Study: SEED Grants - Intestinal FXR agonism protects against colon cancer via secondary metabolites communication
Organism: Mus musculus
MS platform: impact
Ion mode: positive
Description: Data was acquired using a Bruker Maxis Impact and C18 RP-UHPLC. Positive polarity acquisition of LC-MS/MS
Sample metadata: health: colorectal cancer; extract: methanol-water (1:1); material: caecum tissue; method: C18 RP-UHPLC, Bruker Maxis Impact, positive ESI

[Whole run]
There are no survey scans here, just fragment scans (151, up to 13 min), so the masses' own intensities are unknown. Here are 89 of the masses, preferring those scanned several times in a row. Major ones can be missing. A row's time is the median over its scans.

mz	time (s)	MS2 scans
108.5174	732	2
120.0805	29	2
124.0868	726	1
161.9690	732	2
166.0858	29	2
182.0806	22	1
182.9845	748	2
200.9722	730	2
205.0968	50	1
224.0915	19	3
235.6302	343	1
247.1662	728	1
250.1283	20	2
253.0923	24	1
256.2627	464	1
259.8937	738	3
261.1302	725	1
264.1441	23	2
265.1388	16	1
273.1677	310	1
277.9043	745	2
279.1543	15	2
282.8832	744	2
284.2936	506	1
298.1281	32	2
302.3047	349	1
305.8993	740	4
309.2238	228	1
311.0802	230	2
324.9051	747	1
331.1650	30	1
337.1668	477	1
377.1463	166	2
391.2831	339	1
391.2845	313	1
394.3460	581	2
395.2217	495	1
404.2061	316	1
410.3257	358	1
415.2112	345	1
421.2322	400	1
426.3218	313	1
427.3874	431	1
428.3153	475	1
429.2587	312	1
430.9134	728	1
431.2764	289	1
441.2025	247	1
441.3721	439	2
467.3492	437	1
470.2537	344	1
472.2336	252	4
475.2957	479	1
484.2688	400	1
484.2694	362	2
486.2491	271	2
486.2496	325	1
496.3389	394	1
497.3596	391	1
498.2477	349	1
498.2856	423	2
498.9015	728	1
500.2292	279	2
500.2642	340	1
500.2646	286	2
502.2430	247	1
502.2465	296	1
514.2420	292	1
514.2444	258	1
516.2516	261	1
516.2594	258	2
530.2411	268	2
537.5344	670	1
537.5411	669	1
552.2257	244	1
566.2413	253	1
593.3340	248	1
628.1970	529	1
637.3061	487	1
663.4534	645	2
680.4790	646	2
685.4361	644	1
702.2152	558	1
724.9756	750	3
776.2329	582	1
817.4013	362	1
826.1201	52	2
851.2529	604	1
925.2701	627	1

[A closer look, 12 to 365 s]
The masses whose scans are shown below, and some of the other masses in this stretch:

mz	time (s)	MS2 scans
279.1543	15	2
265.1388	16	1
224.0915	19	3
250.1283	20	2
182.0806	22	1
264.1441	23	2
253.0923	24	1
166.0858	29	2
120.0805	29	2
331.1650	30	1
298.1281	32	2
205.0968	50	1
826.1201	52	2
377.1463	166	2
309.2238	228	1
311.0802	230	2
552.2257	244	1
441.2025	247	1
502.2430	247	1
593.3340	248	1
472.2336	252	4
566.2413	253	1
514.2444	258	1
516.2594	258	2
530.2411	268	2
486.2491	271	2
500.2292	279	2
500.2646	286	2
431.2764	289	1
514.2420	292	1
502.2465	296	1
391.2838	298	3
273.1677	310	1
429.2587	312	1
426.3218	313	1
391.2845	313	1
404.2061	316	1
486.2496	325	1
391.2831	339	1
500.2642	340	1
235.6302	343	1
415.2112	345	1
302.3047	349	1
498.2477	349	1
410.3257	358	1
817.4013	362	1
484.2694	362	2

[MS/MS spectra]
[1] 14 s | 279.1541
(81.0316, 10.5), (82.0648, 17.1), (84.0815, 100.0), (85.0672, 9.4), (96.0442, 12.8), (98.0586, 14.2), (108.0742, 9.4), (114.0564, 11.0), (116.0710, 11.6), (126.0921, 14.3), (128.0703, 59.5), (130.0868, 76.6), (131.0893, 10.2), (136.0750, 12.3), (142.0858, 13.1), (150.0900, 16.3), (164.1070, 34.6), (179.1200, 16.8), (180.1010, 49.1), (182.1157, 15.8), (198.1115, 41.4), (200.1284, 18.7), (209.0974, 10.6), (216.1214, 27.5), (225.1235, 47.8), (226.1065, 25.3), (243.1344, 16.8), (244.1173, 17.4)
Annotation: Likely formula C11H22N2O6 ([M+H]+, ion C11H23N2O6+).
Candidates for C11H22N2O6 [M+H]+, with the chance of each:
- NC(CCCCNCC(=O)C(O)C(O)CO)C(=O)O, p=0.39
- NC(CCCCNCC1(O)OCC(O)C1O)C(=O)O, p=0.30
- not listed, p=0.31
Fragment ions:
- m/z 82.0648 C5H8N+
- m/z 84.0815 C5H10N+
- m/z 96.0442 C5H6NO+
- m/z 116.0710 C5H10NO2+
- m/z 128.0703 C6H10NO2+
- m/z 130.0868 C6H12NO2+
- m/z 136.0750 C8H10NO+
- m/z 142.0858 C7H12NO2+
- m/z 164.1070 C10H14NO+
- m/z 180.1010 C10H14NO2+
- m/z 198.1115 C10H16NO3+
- m/z 200.1284 C10H18NO3+ (CH5NO3 lost)
- m/z 216.1214 C10H18NO4+ (CH5NO2 lost)
- m/z 225.1235 C11H17N2O3+ (3 H2O lost)
- m/z 226.1065 C11H16NO4+ (2 H2O + NH3 lost)
- m/z 243.1344 C11H19N2O4+ (2 H2O lost)
- m/z 244.1173 C11H18NO5+ (H2O + NH3 lost)

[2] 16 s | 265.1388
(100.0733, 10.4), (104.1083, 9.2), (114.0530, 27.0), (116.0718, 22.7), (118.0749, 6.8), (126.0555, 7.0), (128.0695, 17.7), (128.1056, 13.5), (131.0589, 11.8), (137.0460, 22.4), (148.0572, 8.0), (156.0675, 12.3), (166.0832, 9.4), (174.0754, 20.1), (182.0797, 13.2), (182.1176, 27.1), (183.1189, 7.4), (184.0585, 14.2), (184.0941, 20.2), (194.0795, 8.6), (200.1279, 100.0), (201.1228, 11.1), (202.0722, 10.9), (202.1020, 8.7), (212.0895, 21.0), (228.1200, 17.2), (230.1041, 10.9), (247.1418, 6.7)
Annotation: Best ion formula, uncertain: C10H21N2O6+. This scan alone may not settle the call.

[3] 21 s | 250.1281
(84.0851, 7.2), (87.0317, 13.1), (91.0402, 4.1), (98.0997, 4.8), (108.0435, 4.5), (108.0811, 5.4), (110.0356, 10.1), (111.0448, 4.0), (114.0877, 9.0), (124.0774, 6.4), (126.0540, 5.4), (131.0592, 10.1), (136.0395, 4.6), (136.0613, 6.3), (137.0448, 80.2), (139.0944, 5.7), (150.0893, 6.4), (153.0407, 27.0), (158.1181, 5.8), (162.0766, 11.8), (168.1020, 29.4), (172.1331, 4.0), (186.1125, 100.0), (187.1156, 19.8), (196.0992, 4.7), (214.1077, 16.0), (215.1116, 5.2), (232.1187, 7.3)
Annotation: Best ion formula, uncertain: C10H20NO6+.
Candidates for C10H19NO6 [M+H]+, with the chance of each:
- CC(C)C(NCC(=O)C(O)C(O)CO)C(=O)O, p=0.41
- not listed, p=0.59
Fragment ions:
- m/z 108.0435 C6H6NO+
- m/z 108.0811 C7H10N+
- m/z 110.0356 C6H6O2+•
- m/z 111.0448 C6H7O2+
- m/z 126.0540 C6H8NO2+
- m/z 136.0395 C7H6NO2+
- m/z 137.0448 C4H9O5+
- m/z 158.1181 C8H16NO2+ (C2H4O4 lost)
- m/z 162.0766 C6H12NO4+ (C4H8O2 lost)
- m/z 168.1020 C9H14NO2+
- m/z 186.1125 C9H16NO3+ (CH2O2 + H2O lost)
- m/z 214.1077 C10H16NO4+ (2 H2O lost)
- m/z 232.1187 C10H18NO5+ (H2O lost)

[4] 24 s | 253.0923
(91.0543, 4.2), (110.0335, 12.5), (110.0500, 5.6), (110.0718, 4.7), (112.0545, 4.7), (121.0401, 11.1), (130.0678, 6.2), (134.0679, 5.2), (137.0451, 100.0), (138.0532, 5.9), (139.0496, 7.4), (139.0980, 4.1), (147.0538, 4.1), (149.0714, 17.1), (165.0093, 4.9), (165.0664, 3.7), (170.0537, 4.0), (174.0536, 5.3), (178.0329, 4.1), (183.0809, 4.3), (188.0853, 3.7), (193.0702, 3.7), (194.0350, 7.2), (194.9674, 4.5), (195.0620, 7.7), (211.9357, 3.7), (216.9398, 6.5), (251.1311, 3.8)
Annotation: Likely formula C10H12N4O4 ([M+H]+, ion C10H13N4O4+).
Candidates for C10H12N4O4 [M+H]+, with the chance of each:
- Deoxyinosine, O=c1[nH]cnc2c1ncn2C1CC(O)C(CO)O1, p=0.28
- O=c1[nH]cnc2c1ncn2C1OC(CO)CC1O, p=0.04
- not listed, p=0.68
Fragment ions:
- m/z 91.0543 C7H7+
- m/z 110.0718 C5H8N3+
- m/z 121.0401 C6H5N2O+
- m/z 137.0451 C5H5N4O+
- m/z 139.0980 C6H11N4+
- m/z 149.0714 C8H9N2O+

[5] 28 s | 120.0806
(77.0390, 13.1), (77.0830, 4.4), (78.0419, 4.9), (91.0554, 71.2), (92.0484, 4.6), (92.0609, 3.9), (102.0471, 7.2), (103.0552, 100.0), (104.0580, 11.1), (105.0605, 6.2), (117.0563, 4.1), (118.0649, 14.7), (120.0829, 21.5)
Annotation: The ion is C8H10N+. This scan alone may not settle the call.

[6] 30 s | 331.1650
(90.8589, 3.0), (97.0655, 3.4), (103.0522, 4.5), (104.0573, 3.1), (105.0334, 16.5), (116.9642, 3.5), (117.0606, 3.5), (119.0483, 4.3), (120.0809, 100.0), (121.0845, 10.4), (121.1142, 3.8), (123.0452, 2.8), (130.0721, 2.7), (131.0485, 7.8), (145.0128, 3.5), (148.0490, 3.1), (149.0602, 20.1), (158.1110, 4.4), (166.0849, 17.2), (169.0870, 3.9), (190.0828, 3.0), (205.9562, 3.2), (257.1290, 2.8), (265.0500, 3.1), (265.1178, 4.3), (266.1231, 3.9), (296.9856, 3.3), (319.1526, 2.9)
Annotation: Best ion formula, uncertain: C18H23N2O4+. This scan alone may not settle the call.
Fragment ions:
- m/z 105.0334 C7H5O+
- m/z 119.0483 C8H7O+
- m/z 120.0809 C8H10N+
- m/z 131.0485 C9H7O+
- m/z 149.0602 C9H9O2+
- m/z 265.1178 C13H17N2O4+ (C5H6 lost)

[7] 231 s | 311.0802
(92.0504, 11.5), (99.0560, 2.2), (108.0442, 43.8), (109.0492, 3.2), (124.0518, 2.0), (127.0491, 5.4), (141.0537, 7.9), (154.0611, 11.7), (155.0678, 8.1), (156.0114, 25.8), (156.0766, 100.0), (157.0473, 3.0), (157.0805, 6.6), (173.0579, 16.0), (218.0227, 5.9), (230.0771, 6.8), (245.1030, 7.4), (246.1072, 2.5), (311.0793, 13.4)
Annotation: [M+H]+ of C12H14N4O4S, probably Sulfadimethoxine, COc1cc(NS(=O)(=O)c2ccc(N)cc2)nc(OC)n1.
Candidates for C12H14N4O4S [M+H]+, with the chance of each:
- Sulfadimethoxine, COc1cc(NS(=O)(=O)c2ccc(N)cc2)nc(OC)n1, p=0.78
- sulphamoprine, COc1cc(OC)nc(NS(=O)(=O)c2ccc(N)cc2)n1, p=0.09
- Sulfadoxine, COc1ncnc(NS(=O)(=O)c2ccc(N)cc2)c1OC, p=0.05
- not listed, p=0.08
Fragment ions:
- m/z 108.0442 C6H6NO+
- m/z 127.0491 C5H7N2O2+
- m/z 141.0537 C7H9O3+
- m/z 154.0611 C6H8N3O2+ from *Nc1cc(OC)nc(OC)n1
- m/z 156.0114 C6H6NO2S+ from *S(=O)(=O)c1ccc(N)cc1
- m/z 156.0766 C6H10N3O2+ from *Nc1cc(OC)nc(OC)n1
- m/z 173.0579 C9H7N3O+•
- m/z 218.0227 C6H8N3O4S+ from *S(=O)(=O)Nc1cc(OC)nc(OC)n1
- m/z 245.1030 C12H13N4O2+ (H2O2S lost)
- m/z 311.0793 precursor

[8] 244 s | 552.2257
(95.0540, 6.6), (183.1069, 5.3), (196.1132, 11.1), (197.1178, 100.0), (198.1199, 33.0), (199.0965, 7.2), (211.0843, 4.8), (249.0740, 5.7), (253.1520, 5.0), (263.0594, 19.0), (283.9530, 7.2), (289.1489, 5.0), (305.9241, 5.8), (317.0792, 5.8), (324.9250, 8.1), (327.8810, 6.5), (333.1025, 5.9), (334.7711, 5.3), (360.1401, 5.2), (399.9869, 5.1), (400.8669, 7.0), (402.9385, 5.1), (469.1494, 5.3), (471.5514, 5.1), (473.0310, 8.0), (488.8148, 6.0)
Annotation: Best ion formula, uncertain: C23H38NO14+. This scan alone may not settle the call.
Fragment ions:
- m/z 197.1178 C11H17O3+
- m/z 199.0965 C10H15O4+
- m/z 249.0740 C13H13O5+
- m/z 263.0594 C6H15O11+
- m/z 333.1025 C10H21O12+

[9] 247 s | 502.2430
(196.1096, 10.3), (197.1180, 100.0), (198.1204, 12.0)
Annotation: Best ion formula, uncertain: C27H36NO8+. This scan alone may not settle the call.

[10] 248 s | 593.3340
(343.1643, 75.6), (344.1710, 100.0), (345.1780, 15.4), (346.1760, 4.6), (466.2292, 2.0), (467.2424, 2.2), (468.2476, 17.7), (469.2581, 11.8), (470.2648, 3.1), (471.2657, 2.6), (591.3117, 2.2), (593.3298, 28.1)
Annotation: Likely formula C33H44N4O6 ([M+H]+, ion C33H45N4O6+). Likely class: Tetrapyrroles and derivatives.
Candidates for C33H44N4O6 [M+H]+, with the chance of each:
- CCC1=C(C)C(=O)NC1CC1=NC(=Cc2[nH]c(CC3NC(=O)C(CC)C3C)c(C)c2CCC(=O)O)C(CCC(=O)O)=C1C (in silico), p=0.12
- CCC=C(C)C(Cc1[nH]c(C=C2N=C(CC3NC(=O)C(C)=C3CC)C(C)=C2CCC(=O)O)c(CCC(=O)O)c1C)NC=O, p=0.04
- not listed, p=0.84
Fragment ions:
- m/z 343.1643 C19H23N2O4+
- m/z 344.1710 C19H24N2O4+•
- m/z 345.1780 C14H25N4O6+
- m/z 468.2476 C26H34N3O5+
- m/z 469.2581 C28H37O6+
- m/z 593.3298 precursor

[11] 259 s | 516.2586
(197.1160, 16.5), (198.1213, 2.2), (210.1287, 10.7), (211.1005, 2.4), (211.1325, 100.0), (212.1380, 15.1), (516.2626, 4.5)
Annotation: Best ion formula, uncertain: C28H38NO8+. This scan alone may not settle the call.
Fragment ions:
- m/z 197.1160 C11H17O3+
- m/z 211.1325 C12H19O3+
- m/z 516.2626 precursor

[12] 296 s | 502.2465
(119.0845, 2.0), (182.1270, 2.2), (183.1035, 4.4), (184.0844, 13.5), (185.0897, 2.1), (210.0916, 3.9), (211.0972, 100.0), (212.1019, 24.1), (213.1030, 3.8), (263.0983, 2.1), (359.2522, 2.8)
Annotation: Best ion formula, uncertain: C24H40NO8S+. Another ion of the same compound would help confirm this.

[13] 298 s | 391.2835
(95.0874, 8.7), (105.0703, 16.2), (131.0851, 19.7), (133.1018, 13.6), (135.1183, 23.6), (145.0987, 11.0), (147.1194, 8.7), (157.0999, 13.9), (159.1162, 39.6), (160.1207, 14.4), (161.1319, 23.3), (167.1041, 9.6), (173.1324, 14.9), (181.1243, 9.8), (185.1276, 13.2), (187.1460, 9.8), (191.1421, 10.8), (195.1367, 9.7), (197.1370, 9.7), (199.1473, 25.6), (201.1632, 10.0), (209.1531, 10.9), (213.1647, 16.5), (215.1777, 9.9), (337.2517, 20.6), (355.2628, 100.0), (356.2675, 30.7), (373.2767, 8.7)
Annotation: Likely formula C24H38O4 ([M+H]+, ion C24H39O4+). Likely class: Steroids and steroid derivatives.
Candidates for C24H38O4 [M+H]+, with the chance of each:
- 3beta,6beta-Dihydroxychol-4-en-24-oic Acid, CC(CCC(=O)O)C1CCC2C3CC(O)C4=CC(O)CCC4(C)C3CCC12C, p=0.06
- 3beta,7beta-Dihydroxychol-5-en-24-oic Acid, CC(CCC(=O)O)C1CCC2C3C(O)C=C4CC(O)CCC4(C)C3CCC12C, p=0.06
- not listed, p=0.88
Fragment ions:
- m/z 105.0703 C8H9+
- m/z 131.0851 C10H11+
- m/z 133.1018 C10H13+
- m/z 157.0999 C12H13+
- m/z 159.1162 C12H15+
- m/z 161.1319 C12H17+
- m/z 173.1324 C13H17+
- m/z 191.1421 C13H19O+
- m/z 195.1367 C12H19O2+
- m/z 199.1473 C15H19+
- m/z 201.1632 C15H21+
- m/z 209.1531 C13H21O2+
- m/z 337.2517 C24H33O+ (3 H2O lost)
- m/z 355.2628 C24H35O2+ (2 H2O lost)

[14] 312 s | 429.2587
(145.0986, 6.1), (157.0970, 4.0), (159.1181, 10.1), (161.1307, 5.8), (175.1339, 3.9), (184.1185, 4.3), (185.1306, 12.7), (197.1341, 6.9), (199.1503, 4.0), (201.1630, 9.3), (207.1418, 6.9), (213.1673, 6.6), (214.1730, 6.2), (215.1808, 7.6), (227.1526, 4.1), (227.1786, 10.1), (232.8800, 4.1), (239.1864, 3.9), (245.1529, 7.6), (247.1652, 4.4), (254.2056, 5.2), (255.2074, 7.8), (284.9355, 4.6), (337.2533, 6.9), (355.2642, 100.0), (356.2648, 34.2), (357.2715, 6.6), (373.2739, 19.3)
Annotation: Best ion formula, uncertain: C24H38NaO5+. This scan alone may not settle the call.
Fragment ions:
- m/z 201.1630 C15H21+
- m/z 227.1786 C17H23+
- m/z 245.1529 C16H21O2+
- m/z 247.1652 C14H24NaO2+
- m/z 337.2533 C24H33O+
- m/z 355.2642 C24H35O2+

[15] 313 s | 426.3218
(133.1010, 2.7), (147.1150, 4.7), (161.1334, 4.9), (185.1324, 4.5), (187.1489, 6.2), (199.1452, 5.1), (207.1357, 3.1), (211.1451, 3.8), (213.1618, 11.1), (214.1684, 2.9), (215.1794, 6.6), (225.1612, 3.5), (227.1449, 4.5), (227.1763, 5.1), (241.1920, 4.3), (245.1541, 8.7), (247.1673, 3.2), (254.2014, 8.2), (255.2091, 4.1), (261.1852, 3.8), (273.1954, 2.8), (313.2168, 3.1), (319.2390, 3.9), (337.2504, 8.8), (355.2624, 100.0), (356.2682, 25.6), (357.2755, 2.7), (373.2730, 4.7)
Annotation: Likely cholic acid, CC(CCC(=O)O)C1CCC2C3C(O)CC4CC(O)CCC4(C)C3CC(O)C12C or a close isomer (C24H40O5, [M+NH4]+). This scan alone may not settle the call.
Candidates for C24H40O5 [M+NH4]+, with the chance of each:
- cholic acid, CC(CCC(=O)O)C1CCC2C3C(O)CC4CC(O)CCC4(C)C3CC(O)C12C, p=0.25
- 1beta,3alpha,7alpha-Trihydroxy-5beta-cholan-24-oic Acid, CC(CCC(=O)O)C1CCC2C3C(O)CC4CC(O)CC(O)C4(C)C3CCC12C, p=0.08
- avicholic acid, CC(CCC(=O)O)C1C(O)CC2C3C(O)CC4CC(O)CCC4(C)C3CCC21C, p=0.05
- CC(CCC(=O)O)C1CC(O)C2C3CCC4CC(O)CCC4(C)C3C(O)CC12C, p=0.03
- not listed, p=0.59
Fragment ions:
- m/z 185.1324 C14H17+
- m/z 215.1794 C16H23+
- m/z 337.2504 C24H33O+
- m/z 355.2624 C24H35O2+
- m/z 373.2730 C24H37O3+ (2 H2O + NH3 lost)

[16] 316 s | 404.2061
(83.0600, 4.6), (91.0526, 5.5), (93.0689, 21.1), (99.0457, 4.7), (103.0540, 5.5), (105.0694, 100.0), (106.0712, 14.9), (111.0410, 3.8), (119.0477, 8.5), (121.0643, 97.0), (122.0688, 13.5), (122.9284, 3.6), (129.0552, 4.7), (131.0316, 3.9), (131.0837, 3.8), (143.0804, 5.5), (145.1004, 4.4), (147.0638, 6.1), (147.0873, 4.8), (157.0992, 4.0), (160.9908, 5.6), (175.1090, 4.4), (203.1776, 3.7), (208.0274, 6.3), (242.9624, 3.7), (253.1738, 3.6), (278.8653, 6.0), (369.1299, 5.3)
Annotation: Best ion formula, uncertain: C22H30NO6+. This scan alone may not settle the call.
Fragment ions:
- m/z 93.0689 C7H9+
- m/z 103.0540 C8H7+
- m/z 105.0694 C8H9+
- m/z 121.0643 C8H9O+
- m/z 129.0552 C6H9O3+
- m/z 145.1004 C11H13+

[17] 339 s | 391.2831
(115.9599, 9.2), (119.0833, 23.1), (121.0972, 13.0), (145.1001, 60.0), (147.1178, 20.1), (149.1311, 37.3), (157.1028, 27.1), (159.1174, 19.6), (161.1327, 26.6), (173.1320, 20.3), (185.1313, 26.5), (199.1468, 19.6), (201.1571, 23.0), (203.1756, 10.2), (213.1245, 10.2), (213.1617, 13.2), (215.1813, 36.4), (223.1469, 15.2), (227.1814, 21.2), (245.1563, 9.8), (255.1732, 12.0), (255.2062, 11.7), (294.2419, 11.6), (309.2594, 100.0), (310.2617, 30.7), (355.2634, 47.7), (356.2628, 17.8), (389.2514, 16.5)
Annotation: The ion is C24H39O4+. This scan alone may not settle the call.

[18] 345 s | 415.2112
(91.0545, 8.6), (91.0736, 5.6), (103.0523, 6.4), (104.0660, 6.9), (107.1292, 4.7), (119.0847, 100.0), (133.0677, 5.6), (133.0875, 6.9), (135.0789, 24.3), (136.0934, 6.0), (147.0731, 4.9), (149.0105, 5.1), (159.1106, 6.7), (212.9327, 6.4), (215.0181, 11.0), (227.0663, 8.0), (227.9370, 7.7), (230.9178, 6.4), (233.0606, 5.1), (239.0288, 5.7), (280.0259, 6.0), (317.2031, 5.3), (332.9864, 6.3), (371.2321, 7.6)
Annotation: Likely formula C24H30O6 ([M+H]+, ion C24H31O6+).
Candidates, with the chance of each:
- CCc1ccc(C2OC3COC(c4ccc(CC)cc4)OC3C(C(O)CO)O2)cc1 as [M+H]+, p=0.28
- Dimethyldibenzylidene sorbitol, Cc1ccc(C2OC3COC(c4ccc(C)c(C)c4)OC3C(C(O)CO)O2)cc1C as [M+H]+, p=0.22
- Schizandrin, COc1cc2c(c(OC)c1OC)-c1c(cc(OC)c(OC)c1OC)CC(C)(O)C(C)C2 as [M+H-H2O]+, p=0.13
- not listed, p=0.37
Fragment ions:
- m/z 91.0545 C7H7+
- m/z 119.0847 C9H11+

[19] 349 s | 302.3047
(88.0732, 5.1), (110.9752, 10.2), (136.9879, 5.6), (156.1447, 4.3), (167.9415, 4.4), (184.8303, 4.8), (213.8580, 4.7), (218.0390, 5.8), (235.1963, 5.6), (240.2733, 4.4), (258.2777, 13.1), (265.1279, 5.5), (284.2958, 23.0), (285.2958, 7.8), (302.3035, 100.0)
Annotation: Likely formula C18H39NO2 ([M+H]+, ion C18H40NO2+).

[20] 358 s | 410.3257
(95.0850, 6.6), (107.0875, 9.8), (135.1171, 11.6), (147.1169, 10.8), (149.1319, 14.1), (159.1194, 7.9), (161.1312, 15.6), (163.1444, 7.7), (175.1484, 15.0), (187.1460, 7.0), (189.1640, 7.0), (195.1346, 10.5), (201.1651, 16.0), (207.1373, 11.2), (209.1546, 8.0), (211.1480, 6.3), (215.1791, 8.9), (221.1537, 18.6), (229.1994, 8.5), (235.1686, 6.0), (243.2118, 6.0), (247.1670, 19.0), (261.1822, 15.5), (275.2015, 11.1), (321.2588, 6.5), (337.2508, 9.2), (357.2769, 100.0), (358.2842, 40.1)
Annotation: Likely Deoxycholic acid, CC(CCC(=O)O)C1CCC2C3CCC4CC(O)CCC4(C)C3CC(O)C12C or a close isomer (C24H40O4, [M+NH4]+).
Candidates for C24H40O4 [M+NH4]+, with the chance of each:
- Deoxycholic acid, CC(CCC(=O)O)C1CCC2C3CCC4CC(O)CCC4(C)C3CC(O)C12C, p=0.40
- Hyodeoxycholic acid, CC(CCC(=O)O)C1CCC2C3CC(O)C4CC(O)CCC4(C)C3CCC12C, p=0.08
- ChenoDeoxyCholic acid, CC(CCC(=O)O)C1CCC2C3C(O)CC4CC(O)CCC4(C)C3CCC12C, p=0.08
- CC(CCC(=O)O)C1CCC2C3CCC4CC(O)CCC4(C)C3C(O)CC12C, p=0.04
- 11beta,12beta-Dihydroxy-5beta-cholan-24-oic Acid, CC(CCC(=O)O)C1CCC2C3CCC4CCCCC4(C)C3C(O)C(O)C12C, p=0.04
- not listed, p=0.36
Fragment ions:
- m/z 95.0850 C7H11+
- m/z 135.1171 C10H15+
- m/z 147.1169 C11H15+
- m/z 149.1319 C11H17+
- m/z 161.1312 C12H17+
- m/z 175.1484 C13H19+
- m/z 189.1640 C14H21+
- m/z 207.1373 C13H19O2+
- m/z 211.1480 C16H19+
- m/z 215.1791 C16H23+
- m/z 221.1537 C14H21O2+
- m/z 235.1686 C15H23O2+
- m/z 357.2769 C24H37O2+ (2 H2O + NH3 lost)
- m/z 358.2842 C24H38O2+•

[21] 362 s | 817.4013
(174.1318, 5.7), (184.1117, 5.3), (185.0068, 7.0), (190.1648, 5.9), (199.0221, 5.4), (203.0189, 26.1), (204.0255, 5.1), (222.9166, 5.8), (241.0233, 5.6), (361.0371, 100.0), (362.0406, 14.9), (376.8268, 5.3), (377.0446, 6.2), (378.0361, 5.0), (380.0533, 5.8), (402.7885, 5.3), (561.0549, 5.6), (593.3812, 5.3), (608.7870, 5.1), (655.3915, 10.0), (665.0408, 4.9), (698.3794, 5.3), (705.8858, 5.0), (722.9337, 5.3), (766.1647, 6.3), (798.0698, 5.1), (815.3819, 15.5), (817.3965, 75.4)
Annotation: Likely formula C41H62O15 ([M+Na]+, ion C41H62NaO15+). This scan alone may not settle the call.
Candidates for C41H62O15 [M+Na]+, with the chance of each:
- Betavulgaroside IV, CC1(C)CCC2(C(=O)O)CCC3(C)C(=CCC4C5(C)CCC(OC6OC(C(=O)O)C(O)C(OC(OCC(=O)O)C(O)C(=O)O)C6O)C(C)(C)C5CCC43C)C2C1, p=0.32
- not listed, p=0.68
Fragment ions:
- m/z 185.0068 C7H5O6+
- m/z 203.0189 C7H7O7+
- m/z 361.0371 C11H14NaO12+
- m/z 817.3965 precursor

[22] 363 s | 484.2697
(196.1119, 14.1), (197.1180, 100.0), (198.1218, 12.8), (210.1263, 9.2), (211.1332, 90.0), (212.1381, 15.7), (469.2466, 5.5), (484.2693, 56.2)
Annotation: Best ion formula, uncertain: C31H35N2O3+. The selected precursor is its M+1 isotope peak.

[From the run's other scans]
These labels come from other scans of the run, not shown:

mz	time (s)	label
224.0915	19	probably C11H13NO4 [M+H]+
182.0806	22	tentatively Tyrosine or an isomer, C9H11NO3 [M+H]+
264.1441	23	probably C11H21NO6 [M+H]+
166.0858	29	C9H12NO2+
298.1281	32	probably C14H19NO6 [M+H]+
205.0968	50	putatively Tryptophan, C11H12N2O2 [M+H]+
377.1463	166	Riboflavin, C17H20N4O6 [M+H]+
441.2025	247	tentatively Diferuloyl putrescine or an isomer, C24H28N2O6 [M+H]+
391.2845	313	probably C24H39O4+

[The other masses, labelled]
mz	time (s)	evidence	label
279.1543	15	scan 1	probably C11H22N2O6 [M+H]+
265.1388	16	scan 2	tentatively C10H21N2O6+
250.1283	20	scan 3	tentatively C10H20NO6+
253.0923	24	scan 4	probably C10H12N4O4 [M+H]+
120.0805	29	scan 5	probably C8H10N+
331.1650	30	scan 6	tentatively C18H23N2O4+
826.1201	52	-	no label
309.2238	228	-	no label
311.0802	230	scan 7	likely Sulfadimethoxine, C12H14N4O4S [M+H]+, often an added standard
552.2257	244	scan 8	tentatively C23H38NO14+
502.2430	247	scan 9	tentatively C27H36NO8+
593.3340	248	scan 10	probably C33H44N4O6 [M+H]+
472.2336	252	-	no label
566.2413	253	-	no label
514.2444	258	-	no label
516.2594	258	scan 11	tentatively C28H38NO8+
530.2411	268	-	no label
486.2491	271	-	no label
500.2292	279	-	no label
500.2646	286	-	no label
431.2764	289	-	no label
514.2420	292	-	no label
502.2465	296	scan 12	tentatively C24H40NO8S+
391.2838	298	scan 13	probably C24H38O4 [M+H]+
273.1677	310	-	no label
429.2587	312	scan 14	tentatively C24H38NaO5+
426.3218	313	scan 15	likely cholic acid or an isomer, C24H40O5 [M+NH4]+
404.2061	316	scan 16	tentatively C22H30NO6+
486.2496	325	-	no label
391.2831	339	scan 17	probably C24H39O4+
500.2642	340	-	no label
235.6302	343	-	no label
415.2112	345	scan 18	probably C24H30O6 [M+H]+
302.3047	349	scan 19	probably C18H39NO2 [M+H]+
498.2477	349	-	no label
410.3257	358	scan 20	likely Deoxycholic acid or an isomer, C24H40O4 [M+NH4]+
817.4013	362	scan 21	probably C41H62O15 [M+Na]+
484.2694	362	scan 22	perhaps an isotope peak of C31H35N2O3+